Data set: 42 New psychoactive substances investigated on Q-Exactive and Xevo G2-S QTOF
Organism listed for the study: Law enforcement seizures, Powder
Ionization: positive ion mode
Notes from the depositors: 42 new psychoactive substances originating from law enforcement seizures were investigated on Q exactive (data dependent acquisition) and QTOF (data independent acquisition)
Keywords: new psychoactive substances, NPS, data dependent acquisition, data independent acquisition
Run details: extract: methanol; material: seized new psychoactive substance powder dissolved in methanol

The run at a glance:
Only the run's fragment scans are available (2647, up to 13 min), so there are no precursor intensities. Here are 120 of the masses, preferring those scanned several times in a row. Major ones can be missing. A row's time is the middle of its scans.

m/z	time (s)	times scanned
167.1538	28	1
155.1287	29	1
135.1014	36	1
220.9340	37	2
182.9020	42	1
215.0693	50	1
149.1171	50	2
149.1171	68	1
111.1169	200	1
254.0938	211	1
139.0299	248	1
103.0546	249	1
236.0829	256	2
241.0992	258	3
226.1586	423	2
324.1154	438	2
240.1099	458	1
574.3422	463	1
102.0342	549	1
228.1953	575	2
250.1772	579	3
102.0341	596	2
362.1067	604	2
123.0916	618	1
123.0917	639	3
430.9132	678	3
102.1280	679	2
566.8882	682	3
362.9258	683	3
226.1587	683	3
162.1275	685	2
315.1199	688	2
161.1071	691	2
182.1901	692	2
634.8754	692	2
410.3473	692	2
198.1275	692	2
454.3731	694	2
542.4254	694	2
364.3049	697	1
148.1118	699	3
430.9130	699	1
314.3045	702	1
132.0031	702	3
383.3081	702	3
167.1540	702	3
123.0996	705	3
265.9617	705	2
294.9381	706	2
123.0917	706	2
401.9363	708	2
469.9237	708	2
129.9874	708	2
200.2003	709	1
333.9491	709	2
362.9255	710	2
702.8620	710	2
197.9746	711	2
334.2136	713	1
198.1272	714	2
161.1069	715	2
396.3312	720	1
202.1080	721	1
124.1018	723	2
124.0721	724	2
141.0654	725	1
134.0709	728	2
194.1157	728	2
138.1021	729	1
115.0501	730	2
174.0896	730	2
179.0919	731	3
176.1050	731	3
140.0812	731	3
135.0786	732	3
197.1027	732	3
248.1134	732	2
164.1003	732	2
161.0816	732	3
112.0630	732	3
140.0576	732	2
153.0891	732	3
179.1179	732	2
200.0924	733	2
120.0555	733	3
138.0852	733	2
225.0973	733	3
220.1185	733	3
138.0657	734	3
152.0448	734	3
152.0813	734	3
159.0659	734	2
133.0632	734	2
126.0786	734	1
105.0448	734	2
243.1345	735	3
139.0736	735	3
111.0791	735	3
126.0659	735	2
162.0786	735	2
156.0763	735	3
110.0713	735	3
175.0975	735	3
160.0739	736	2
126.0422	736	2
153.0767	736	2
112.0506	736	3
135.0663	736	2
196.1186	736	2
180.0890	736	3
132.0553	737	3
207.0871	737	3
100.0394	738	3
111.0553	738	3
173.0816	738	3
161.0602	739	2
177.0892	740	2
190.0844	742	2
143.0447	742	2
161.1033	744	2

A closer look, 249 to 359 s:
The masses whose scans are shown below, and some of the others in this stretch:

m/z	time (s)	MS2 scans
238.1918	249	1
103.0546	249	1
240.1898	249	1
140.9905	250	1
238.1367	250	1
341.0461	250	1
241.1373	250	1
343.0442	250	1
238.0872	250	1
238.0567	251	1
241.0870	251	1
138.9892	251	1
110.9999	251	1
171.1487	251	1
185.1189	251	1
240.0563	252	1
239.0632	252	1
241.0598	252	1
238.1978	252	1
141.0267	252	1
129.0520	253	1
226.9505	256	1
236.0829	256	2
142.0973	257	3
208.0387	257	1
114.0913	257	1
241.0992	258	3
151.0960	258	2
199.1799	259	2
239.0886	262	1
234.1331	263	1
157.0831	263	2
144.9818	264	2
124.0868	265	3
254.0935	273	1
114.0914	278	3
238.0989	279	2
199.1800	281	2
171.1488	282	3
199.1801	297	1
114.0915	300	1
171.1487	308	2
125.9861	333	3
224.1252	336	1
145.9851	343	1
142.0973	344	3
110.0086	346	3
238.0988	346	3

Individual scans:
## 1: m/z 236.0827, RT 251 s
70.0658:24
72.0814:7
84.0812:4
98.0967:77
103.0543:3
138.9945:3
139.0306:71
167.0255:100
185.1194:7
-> Tentative formulas, best first: C13H15ClNO+, score 0.67. If right, neutral C13H14ClNO, [M+H]+. Under C13H15ClNO+: fragments: 167.0255 C9H8ClO+, 139.0306 C8H8Cl+, 98.0967 C6H12N+, 84.0812 C5H10N+, 72.0814 C4H10N+, 70.0658 C4H8N+.

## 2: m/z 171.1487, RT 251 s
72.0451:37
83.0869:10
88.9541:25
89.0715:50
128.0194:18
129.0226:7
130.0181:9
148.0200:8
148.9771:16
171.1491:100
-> C9H19N2O+; most likely C9H18N2O as [M+H]+. No structure assigned. Estimated probability 0.81.
Candidates for C9H18N2O [M+H]+, with the chance of each:
- 0.24 3-Cyclohexyl-1,1-dimethylurea, CN(C)C(=O)NC1CCCCC1
- 0.76 something else
Peak formulas, by exact mass:
- 72.0451 C3H6NO+ (loss of C6H13N)
- 83.0869 C6H11+ (loss of C3H8N2O)
- 89.0715 C3H9N2O+ (loss of C6H10)
- 171.1491 C9H19N2O+ (precursor)

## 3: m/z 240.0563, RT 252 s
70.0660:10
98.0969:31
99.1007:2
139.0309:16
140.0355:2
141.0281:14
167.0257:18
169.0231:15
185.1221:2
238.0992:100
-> Fragments with one fitting formula: 98.0969 C6H12N+, 70.0660 C4H8N+.

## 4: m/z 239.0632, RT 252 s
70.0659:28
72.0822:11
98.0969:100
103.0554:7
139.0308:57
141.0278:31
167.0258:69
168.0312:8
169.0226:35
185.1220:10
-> Fragments with one fitting formula: 72.0822 C4H10N+, 70.0659 C4H8N+.

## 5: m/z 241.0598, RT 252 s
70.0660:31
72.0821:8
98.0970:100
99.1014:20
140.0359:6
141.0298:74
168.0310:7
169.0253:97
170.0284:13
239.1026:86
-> Fragments with one fitting formula: 72.0821 C4H10N+, 70.0660 C4H8N+.

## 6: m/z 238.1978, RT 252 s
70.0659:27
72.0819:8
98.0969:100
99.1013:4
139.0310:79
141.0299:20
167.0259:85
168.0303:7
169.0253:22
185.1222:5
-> No confident match or formula.

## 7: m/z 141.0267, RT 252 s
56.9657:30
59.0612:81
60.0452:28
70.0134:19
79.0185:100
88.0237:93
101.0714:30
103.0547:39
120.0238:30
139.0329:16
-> Fragments with one fitting formula: 79.0185 C5H3O+, 60.0452 C2H6NO+.

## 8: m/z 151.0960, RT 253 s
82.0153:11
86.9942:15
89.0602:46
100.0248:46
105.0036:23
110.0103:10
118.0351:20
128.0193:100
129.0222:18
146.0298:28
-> Composition C6H15O4+; not identified further. Some main peaks are unassigned, so the spectrum may be mixed.

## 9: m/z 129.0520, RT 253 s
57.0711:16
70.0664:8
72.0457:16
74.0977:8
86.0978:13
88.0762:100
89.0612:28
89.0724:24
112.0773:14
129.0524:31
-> Fragments with one fitting formula: 89.0612 C4H9O2+, 57.0711 C4H9+.

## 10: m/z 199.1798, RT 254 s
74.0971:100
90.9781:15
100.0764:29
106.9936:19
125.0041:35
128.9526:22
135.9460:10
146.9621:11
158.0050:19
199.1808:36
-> C11H23N2O+; most likely C11H22N2O as [M+H]+. No structure assigned. Estimated probability 0.92.
Candidates for C11H22N2O [M+H]+, with the chance of each:
- 0.36 3-cyclohexyl-1,1-diethylurea, CCN(CC)C(=O)NC1CCCCC1
- 0.64 something else
Peak formulas, by exact mass:
- 74.0971 C4H12N+
- 100.0764 C5H10NO+ (loss of C6H13N)
- 199.1808 C11H23N2O+ (precursor)

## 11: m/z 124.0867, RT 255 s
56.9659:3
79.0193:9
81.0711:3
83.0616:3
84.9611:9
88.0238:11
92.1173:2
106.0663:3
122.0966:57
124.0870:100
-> Fragments with one fitting formula: 83.0616 C4H7N2+.

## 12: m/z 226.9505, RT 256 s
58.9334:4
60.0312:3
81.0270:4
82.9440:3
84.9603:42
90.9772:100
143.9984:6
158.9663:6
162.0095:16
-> Likely salt cluster ion. Estimated probability 0.80.

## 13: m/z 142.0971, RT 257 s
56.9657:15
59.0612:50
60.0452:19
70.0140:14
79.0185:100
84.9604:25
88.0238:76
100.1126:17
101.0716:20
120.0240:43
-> C6H12N3O+; most likely C6H11N3O as [M+H]+. No structure assigned. Some main peaks are unassigned, so the spectrum may be mixed.

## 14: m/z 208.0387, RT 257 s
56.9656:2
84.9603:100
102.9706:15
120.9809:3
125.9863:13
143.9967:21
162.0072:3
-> Reads as calcium adduct ion (CaC7H10N3O2+). Estimated probability 0.80.

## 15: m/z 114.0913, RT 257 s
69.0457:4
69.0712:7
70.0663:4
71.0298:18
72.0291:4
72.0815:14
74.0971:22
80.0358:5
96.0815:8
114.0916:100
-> C6H12NO+; most likely C6H11NO as [M+H]+. No structure assigned. Estimated probability 0.97.
Candidates for C6H11NO [M+H]+, with the chance of each:
- 0.39 Caprolactam, OC1=NCCCCC1
- 0.03 azepan-4-one, O=C1CCCNCC1
- 0.03 2-Acetylpyrrolidine, CC(=O)C1CCCN1
- 0.55 something else
Peak formulas, by exact mass:
- 69.0712 C5H9+ (loss of CH3NO)
- 70.0663 C4H8N+ (loss of C2H4O)
- 72.0815 C4H10N+ (loss of C2H2O)
- 96.0815 C6H10N+ (loss of H2O)
- 114.0916 C6H12NO+ (precursor)

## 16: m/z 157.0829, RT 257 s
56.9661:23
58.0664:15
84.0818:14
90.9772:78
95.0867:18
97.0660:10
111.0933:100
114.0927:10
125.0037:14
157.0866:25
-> Fragments with one fitting formula: 111.0933 C6H11N2+.

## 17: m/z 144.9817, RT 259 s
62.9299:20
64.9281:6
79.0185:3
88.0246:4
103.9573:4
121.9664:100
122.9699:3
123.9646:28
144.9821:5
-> Likely inorganic or metal-containing ion. Estimated probability 0.80.

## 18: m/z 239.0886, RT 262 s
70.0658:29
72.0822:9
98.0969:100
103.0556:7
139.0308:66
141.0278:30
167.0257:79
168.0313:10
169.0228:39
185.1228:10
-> Fragments with one fitting formula: 103.0556 C8H7+.

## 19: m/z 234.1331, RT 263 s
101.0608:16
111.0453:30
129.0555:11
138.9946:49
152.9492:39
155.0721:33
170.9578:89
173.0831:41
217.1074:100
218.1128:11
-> Tentatively Lactone G (AA-DEG), O=C1CCCCC(=O)OCCOCCO1 (C10H16O5, [M+NH4]+). Estimated probability 0.62.
Candidates for C10H16O5 [M+NH4]+, with the chance of each:
- 0.62 Lactone G (AA-DEG), O=C1CCCCC(=O)OCCOCCO1
- 0.38 something else
Peak formulas, by exact mass:
- 101.0608 C5H9O2+
- 111.0453 C6H7O2+
- 129.0555 C6H9O3+
- 155.0721 C8H11O3+
- 173.0831 C8H13O4+ (loss of C2H7NO)
- 217.1074 C10H17O5+ (loss of NH3)

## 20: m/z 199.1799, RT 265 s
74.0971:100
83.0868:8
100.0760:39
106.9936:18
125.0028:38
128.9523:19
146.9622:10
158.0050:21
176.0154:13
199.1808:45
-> C11H23N2O+; most likely C11H22N2O as [M+H]+. No structure assigned. Estimated probability 0.92.
Candidates for C11H22N2O [M+H]+, with the chance of each:
- 0.36 3-cyclohexyl-1,1-diethylurea, CCN(CC)C(=O)NC1CCCCC1
- 0.64 something else
Peak formulas, by exact mass:
- 74.0971 C4H12N+
- 83.0868 C6H11+
- 100.0760 C5H10NO+ (loss of C6H13N)
- 199.1808 C11H23N2O+ (precursor)

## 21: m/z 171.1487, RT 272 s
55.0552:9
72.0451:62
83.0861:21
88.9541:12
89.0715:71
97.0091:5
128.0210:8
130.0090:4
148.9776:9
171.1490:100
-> C9H19N2O+; most likely C9H18N2O as [M+H]+. No structure assigned. Estimated probability 0.91.
Candidates for C9H18N2O [M+H]+, with the chance of each:
- 0.49 3-Cyclohexyl-1,1-dimethylurea, CN(C)C(=O)NC1CCCCC1
- 0.51 something else
Peak formulas, by exact mass:
- 55.0552 C4H7+
- 72.0451 C3H6NO+ (loss of C6H13N)
- 83.0861 C6H11+ (loss of C3H8N2O)
- 89.0715 C3H9N2O+ (loss of C6H10)
- 171.1490 C9H19N2O+ (precursor)

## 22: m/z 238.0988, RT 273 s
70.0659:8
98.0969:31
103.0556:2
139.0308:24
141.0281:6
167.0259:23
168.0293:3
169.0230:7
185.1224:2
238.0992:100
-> Tentatively 1-(4-chlorophenyl)-2-pyrrolidin-1-ylpropan-1-one, CC(C(=O)c1ccc(Cl)cc1)N1CCCC1 (C13H16ClNO, [M+H]+). Estimated probability 0.57.
Candidates for C13H16ClNO [M+H]+, with the chance of each:
- 0.57 1-(4-chlorophenyl)-2-pyrrolidin-1-ylpropan-1-one, CC(C(=O)c1ccc(Cl)cc1)N1CCCC1
- 0.07 1-(3-chlorophenyl)-2-pyrrolidin-1-ylpropan-1-one, CC(C(=O)c1cccc(Cl)c1)N1CCCC1
- 0.36 something else
Peak formulas, by exact mass:
- 70.0659 C4H8N+
- 98.0969 C6H12N+
- 103.0556 C8H7+
- 139.0308 C8H8Cl+ (loss of C5H9NO)
- 167.0259 C9H8ClO+ (loss of C4H9N)
- 238.0992 C13H17ClNO+ (precursor)

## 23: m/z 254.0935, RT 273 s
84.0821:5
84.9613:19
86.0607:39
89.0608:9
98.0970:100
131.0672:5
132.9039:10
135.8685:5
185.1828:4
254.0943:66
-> Fragments with one fitting formula: 98.0970 C6H12N+, 89.0608 C4H9O2+, 86.0607 C4H8NO+, 84.0821 C5H10N+. Tentative formulas, best first: C13H17ClNO2+, score 0.36; C14H12N3O2+, score 0.10.

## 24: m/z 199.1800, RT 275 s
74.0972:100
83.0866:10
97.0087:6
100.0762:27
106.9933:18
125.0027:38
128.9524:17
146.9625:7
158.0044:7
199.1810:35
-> C11H23N2O+; most likely C11H22N2O as [M+H]+. No structure assigned. Estimated probability 0.92.
Candidates for C11H22N2O [M+H]+, with the chance of each:
- 0.36 3-cyclohexyl-1,1-diethylurea, CCN(CC)C(=O)NC1CCCCC1
- 0.64 something else
Peak formulas, by exact mass:
- 74.0972 C4H12N+
- 83.0866 C6H11+
- 100.0762 C5H10NO+ (loss of C6H13N)
- 199.1810 C11H23N2O+ (precursor)

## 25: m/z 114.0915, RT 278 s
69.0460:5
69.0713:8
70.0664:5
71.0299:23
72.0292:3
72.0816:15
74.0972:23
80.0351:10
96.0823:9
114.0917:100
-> C6H12NO+; most likely C6H11NO as [M+H]+. No structure assigned. Estimated probability 0.98.
Candidates for C6H11NO [M+H]+, with the chance of each:
- 0.39 Caprolactam, OC1=NCCCCC1
- 0.03 azepan-4-one, O=C1CCCNCC1
- 0.03 2-Acetylpyrrolidine, CC(=O)C1CCCN1
- 0.55 something else
Peak formulas, by exact mass:
- 69.0713 C5H9+ (loss of CH3NO)
- 70.0664 C4H8N+ (loss of C2H4O)
- 72.0816 C4H10N+ (loss of C2H2O)
- 96.0823 C6H10N+ (loss of H2O)
- 114.0917 C6H12NO+ (precursor)

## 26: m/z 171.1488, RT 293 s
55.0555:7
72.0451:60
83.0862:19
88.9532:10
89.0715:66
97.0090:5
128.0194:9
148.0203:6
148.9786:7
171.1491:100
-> C9H19N2O+; most likely C9H18N2O as [M+H]+. No structure assigned. Estimated probability 0.91.
Candidates for C9H18N2O [M+H]+, with the chance of each:
- 0.49 3-Cyclohexyl-1,1-dimethylurea, CN(C)C(=O)NC1CCCCC1
- 0.51 something else
Peak formulas, by exact mass:
- 55.0555 C4H7+
- 72.0451 C3H6NO+ (loss of C6H13N)
- 83.0862 C6H11+ (loss of C3H8N2O)
- 89.0715 C3H9N2O+ (loss of C6H10)
- 171.1491 C9H19N2O+ (precursor)

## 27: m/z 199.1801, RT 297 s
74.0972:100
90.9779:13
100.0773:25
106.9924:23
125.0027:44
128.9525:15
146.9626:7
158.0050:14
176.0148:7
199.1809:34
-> C11H23N2O+; most likely C11H22N2O as [M+H]+. No structure assigned. Estimated probability 0.92.
Candidates for C11H22N2O [M+H]+, with the chance of each:
- 0.36 3-cyclohexyl-1,1-diethylurea, CCN(CC)C(=O)NC1CCCCC1
- 0.64 something else
Peak formulas, by exact mass:
- 74.0972 C4H12N+
- 100.0773 C5H10NO+ (loss of C6H13N)
- 199.1809 C11H23N2O+ (precursor)

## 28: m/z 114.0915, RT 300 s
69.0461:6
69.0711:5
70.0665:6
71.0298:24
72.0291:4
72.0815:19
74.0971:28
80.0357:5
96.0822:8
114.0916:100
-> C6H12NO+; most likely C6H11NO as [M+H]+. No structure assigned. Estimated probability 0.98.
Candidates for C6H11NO [M+H]+, with the chance of each:
- 0.39 Caprolactam, OC1=NCCCCC1
- 0.03 azepan-4-one, O=C1CCCNCC1
- 0.03 2-Acetylpyrrolidine, CC(=O)C1CCCN1
- 0.55 something else
Peak formulas, by exact mass:
- 69.0711 C5H9+ (loss of CH3NO)
- 70.0665 C4H8N+ (loss of C2H4O)
- 72.0815 C4H10N+ (loss of C2H2O)
- 96.0822 C6H10N+ (loss of H2O)
- 114.0916 C6H12NO+ (precursor)

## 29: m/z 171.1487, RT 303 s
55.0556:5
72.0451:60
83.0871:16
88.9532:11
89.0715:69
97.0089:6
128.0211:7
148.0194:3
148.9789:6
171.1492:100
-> C9H19N2O+; most likely C9H18N2O as [M+H]+. No structure assigned. Estimated probability 0.91.
Candidates for C9H18N2O [M+H]+, with the chance of each:
- 0.49 3-Cyclohexyl-1,1-dimethylurea, CN(C)C(=O)NC1CCCCC1
- 0.51 something else
Peak formulas, by exact mass:
- 55.0556 C4H7+
- 72.0451 C3H6NO+ (loss of C6H13N)
- 83.0871 C6H11+ (loss of C3H8N2O)
- 89.0715 C3H9N2O+ (loss of C6H10)
- 171.1492 C9H19N2O+ (precursor)

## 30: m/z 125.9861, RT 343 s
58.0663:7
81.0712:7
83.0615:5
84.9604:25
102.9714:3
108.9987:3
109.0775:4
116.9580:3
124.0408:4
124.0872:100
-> No annotation.

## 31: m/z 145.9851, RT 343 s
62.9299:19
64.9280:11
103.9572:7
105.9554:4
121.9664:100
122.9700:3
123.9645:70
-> Likely inorganic or metal-containing ion. Estimated probability 0.80.

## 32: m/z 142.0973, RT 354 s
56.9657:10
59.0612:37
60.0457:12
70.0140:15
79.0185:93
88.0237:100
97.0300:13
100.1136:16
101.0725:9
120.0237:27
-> C6H12N3O+; most likely C6H11N3O as [M+H]+. No structure assigned. Some main peaks are unassigned, so the spectrum may be mixed.

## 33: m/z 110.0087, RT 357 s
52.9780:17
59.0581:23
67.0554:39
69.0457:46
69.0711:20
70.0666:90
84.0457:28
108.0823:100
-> No confident match or formula.

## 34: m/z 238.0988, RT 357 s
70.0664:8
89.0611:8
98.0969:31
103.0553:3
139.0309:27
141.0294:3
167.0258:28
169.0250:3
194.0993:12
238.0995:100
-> Tentatively 1-(4-chlorophenyl)-2-pyrrolidin-1-ylpropan-1-one, CC(C(=O)c1ccc(Cl)cc1)N1CCCC1 (C13H16ClNO, [M+H]+). Estimated probability 0.57.
Candidates for C13H16ClNO [M+H]+, with the chance of each:
- 0.57 1-(4-chlorophenyl)-2-pyrrolidin-1-ylpropan-1-one, CC(C(=O)c1ccc(Cl)cc1)N1CCCC1
- 0.07 1-(3-chlorophenyl)-2-pyrrolidin-1-ylpropan-1-one, CC(C(=O)c1cccc(Cl)c1)N1CCCC1
- 0.36 something else
Peak formulas, by exact mass:
- 70.0664 C4H8N+
- 98.0969 C6H12N+
- 103.0553 C8H7+
- 139.0309 C8H8Cl+ (loss of C5H9NO)
- 167.0258 C9H8ClO+ (loss of C4H9N)
- 238.0995 C13H17ClNO+ (precursor)

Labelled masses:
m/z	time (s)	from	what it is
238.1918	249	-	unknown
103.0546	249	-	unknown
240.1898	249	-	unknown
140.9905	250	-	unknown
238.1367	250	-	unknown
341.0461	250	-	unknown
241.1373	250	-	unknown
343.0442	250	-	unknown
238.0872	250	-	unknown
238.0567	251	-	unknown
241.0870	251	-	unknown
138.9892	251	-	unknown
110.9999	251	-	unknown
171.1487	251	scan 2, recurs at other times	probably C9H18N2O [M+H]+ (perhaps background, or a peak's tail)
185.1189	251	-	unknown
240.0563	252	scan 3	unknown
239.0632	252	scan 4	unknown
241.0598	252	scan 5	unknown
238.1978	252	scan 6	unknown
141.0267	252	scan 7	unknown
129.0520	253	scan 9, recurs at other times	unknown (perhaps background, or a peak's tail)
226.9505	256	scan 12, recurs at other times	probably a salt cluster ion (perhaps background, or a peak's tail)
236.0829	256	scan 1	unknown
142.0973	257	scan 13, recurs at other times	probably C6H11N3O [M+H]+ (the spectrum may be mixed) (perhaps background, or a peak's tail)
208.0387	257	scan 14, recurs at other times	probably a calcium adduct ion (perhaps background, or a peak's tail)
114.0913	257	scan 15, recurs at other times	probably C6H11NO [M+H]+ (perhaps background, or a peak's tail)
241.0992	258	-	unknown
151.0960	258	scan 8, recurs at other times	probably C6H15O4+ (the spectrum may be mixed) (perhaps background, or a peak's tail)
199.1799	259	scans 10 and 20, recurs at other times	probably C11H22N2O [M+H]+ (perhaps background, or a peak's tail)
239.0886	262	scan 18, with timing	probably [M+Na]+ of the molecule that gives 234.1331 (tentatively Lactone G (AA-DEG)), usually a lab contaminant
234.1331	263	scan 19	tentatively Lactone G (AA-DEG), C10H16O5 [M+NH4]+, usually a lab contaminant
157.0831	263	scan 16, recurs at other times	unknown (perhaps background, or a peak's tail)
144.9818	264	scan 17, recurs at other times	probably an inorganic or metal-containing ion (perhaps background, or a peak's tail)
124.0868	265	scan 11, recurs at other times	unknown (perhaps background, or a peak's tail)
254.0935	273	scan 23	unknown
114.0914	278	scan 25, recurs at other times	probably C6H11NO [M+H]+ (perhaps background, or a peak's tail)
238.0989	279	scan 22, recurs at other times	tentatively 1-(4-chlorophenyl)-2-pyrrolidin-1-ylpropan-1-one, C13H16ClNO [M+H]+ (perhaps background, or a peak's tail)
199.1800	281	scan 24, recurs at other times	probably C11H22N2O [M+H]+ (perhaps background, or a peak's tail)
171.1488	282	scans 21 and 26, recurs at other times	probably C9H18N2O [M+H]+ (perhaps background, or a peak's tail)
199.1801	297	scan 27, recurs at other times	probably C11H22N2O [M+H]+ (perhaps background, or a peak's tail)
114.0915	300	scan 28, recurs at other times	probably C6H11NO [M+H]+ (perhaps background, or a peak's tail)
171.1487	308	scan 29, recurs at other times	probably C9H18N2O [M+H]+ (perhaps background, or a peak's tail)
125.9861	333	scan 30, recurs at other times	unknown (perhaps background, or a peak's tail)
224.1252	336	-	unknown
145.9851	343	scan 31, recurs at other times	probably an inorganic or metal-containing ion (perhaps background, or a peak's tail)
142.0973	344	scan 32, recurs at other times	probably C6H11N3O [M+H]+ (the spectrum may be mixed) (perhaps background, or a peak's tail)
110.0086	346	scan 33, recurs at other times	unknown (perhaps background, or a peak's tail)
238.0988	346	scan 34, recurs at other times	tentatively 1-(4-chlorophenyl)-2-pyrrolidin-1-ylpropan-1-one, C13H16ClNO [M+H]+ (perhaps background, or a peak's tail)

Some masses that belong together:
- At 263 s, 2 masses probably come from one molecule, tentatively Lactone G (AA-DEG) (C10H16O5), usually a lab contaminant: 234.1331 [M+NH4]+ and 239.0886 [M+Na]+.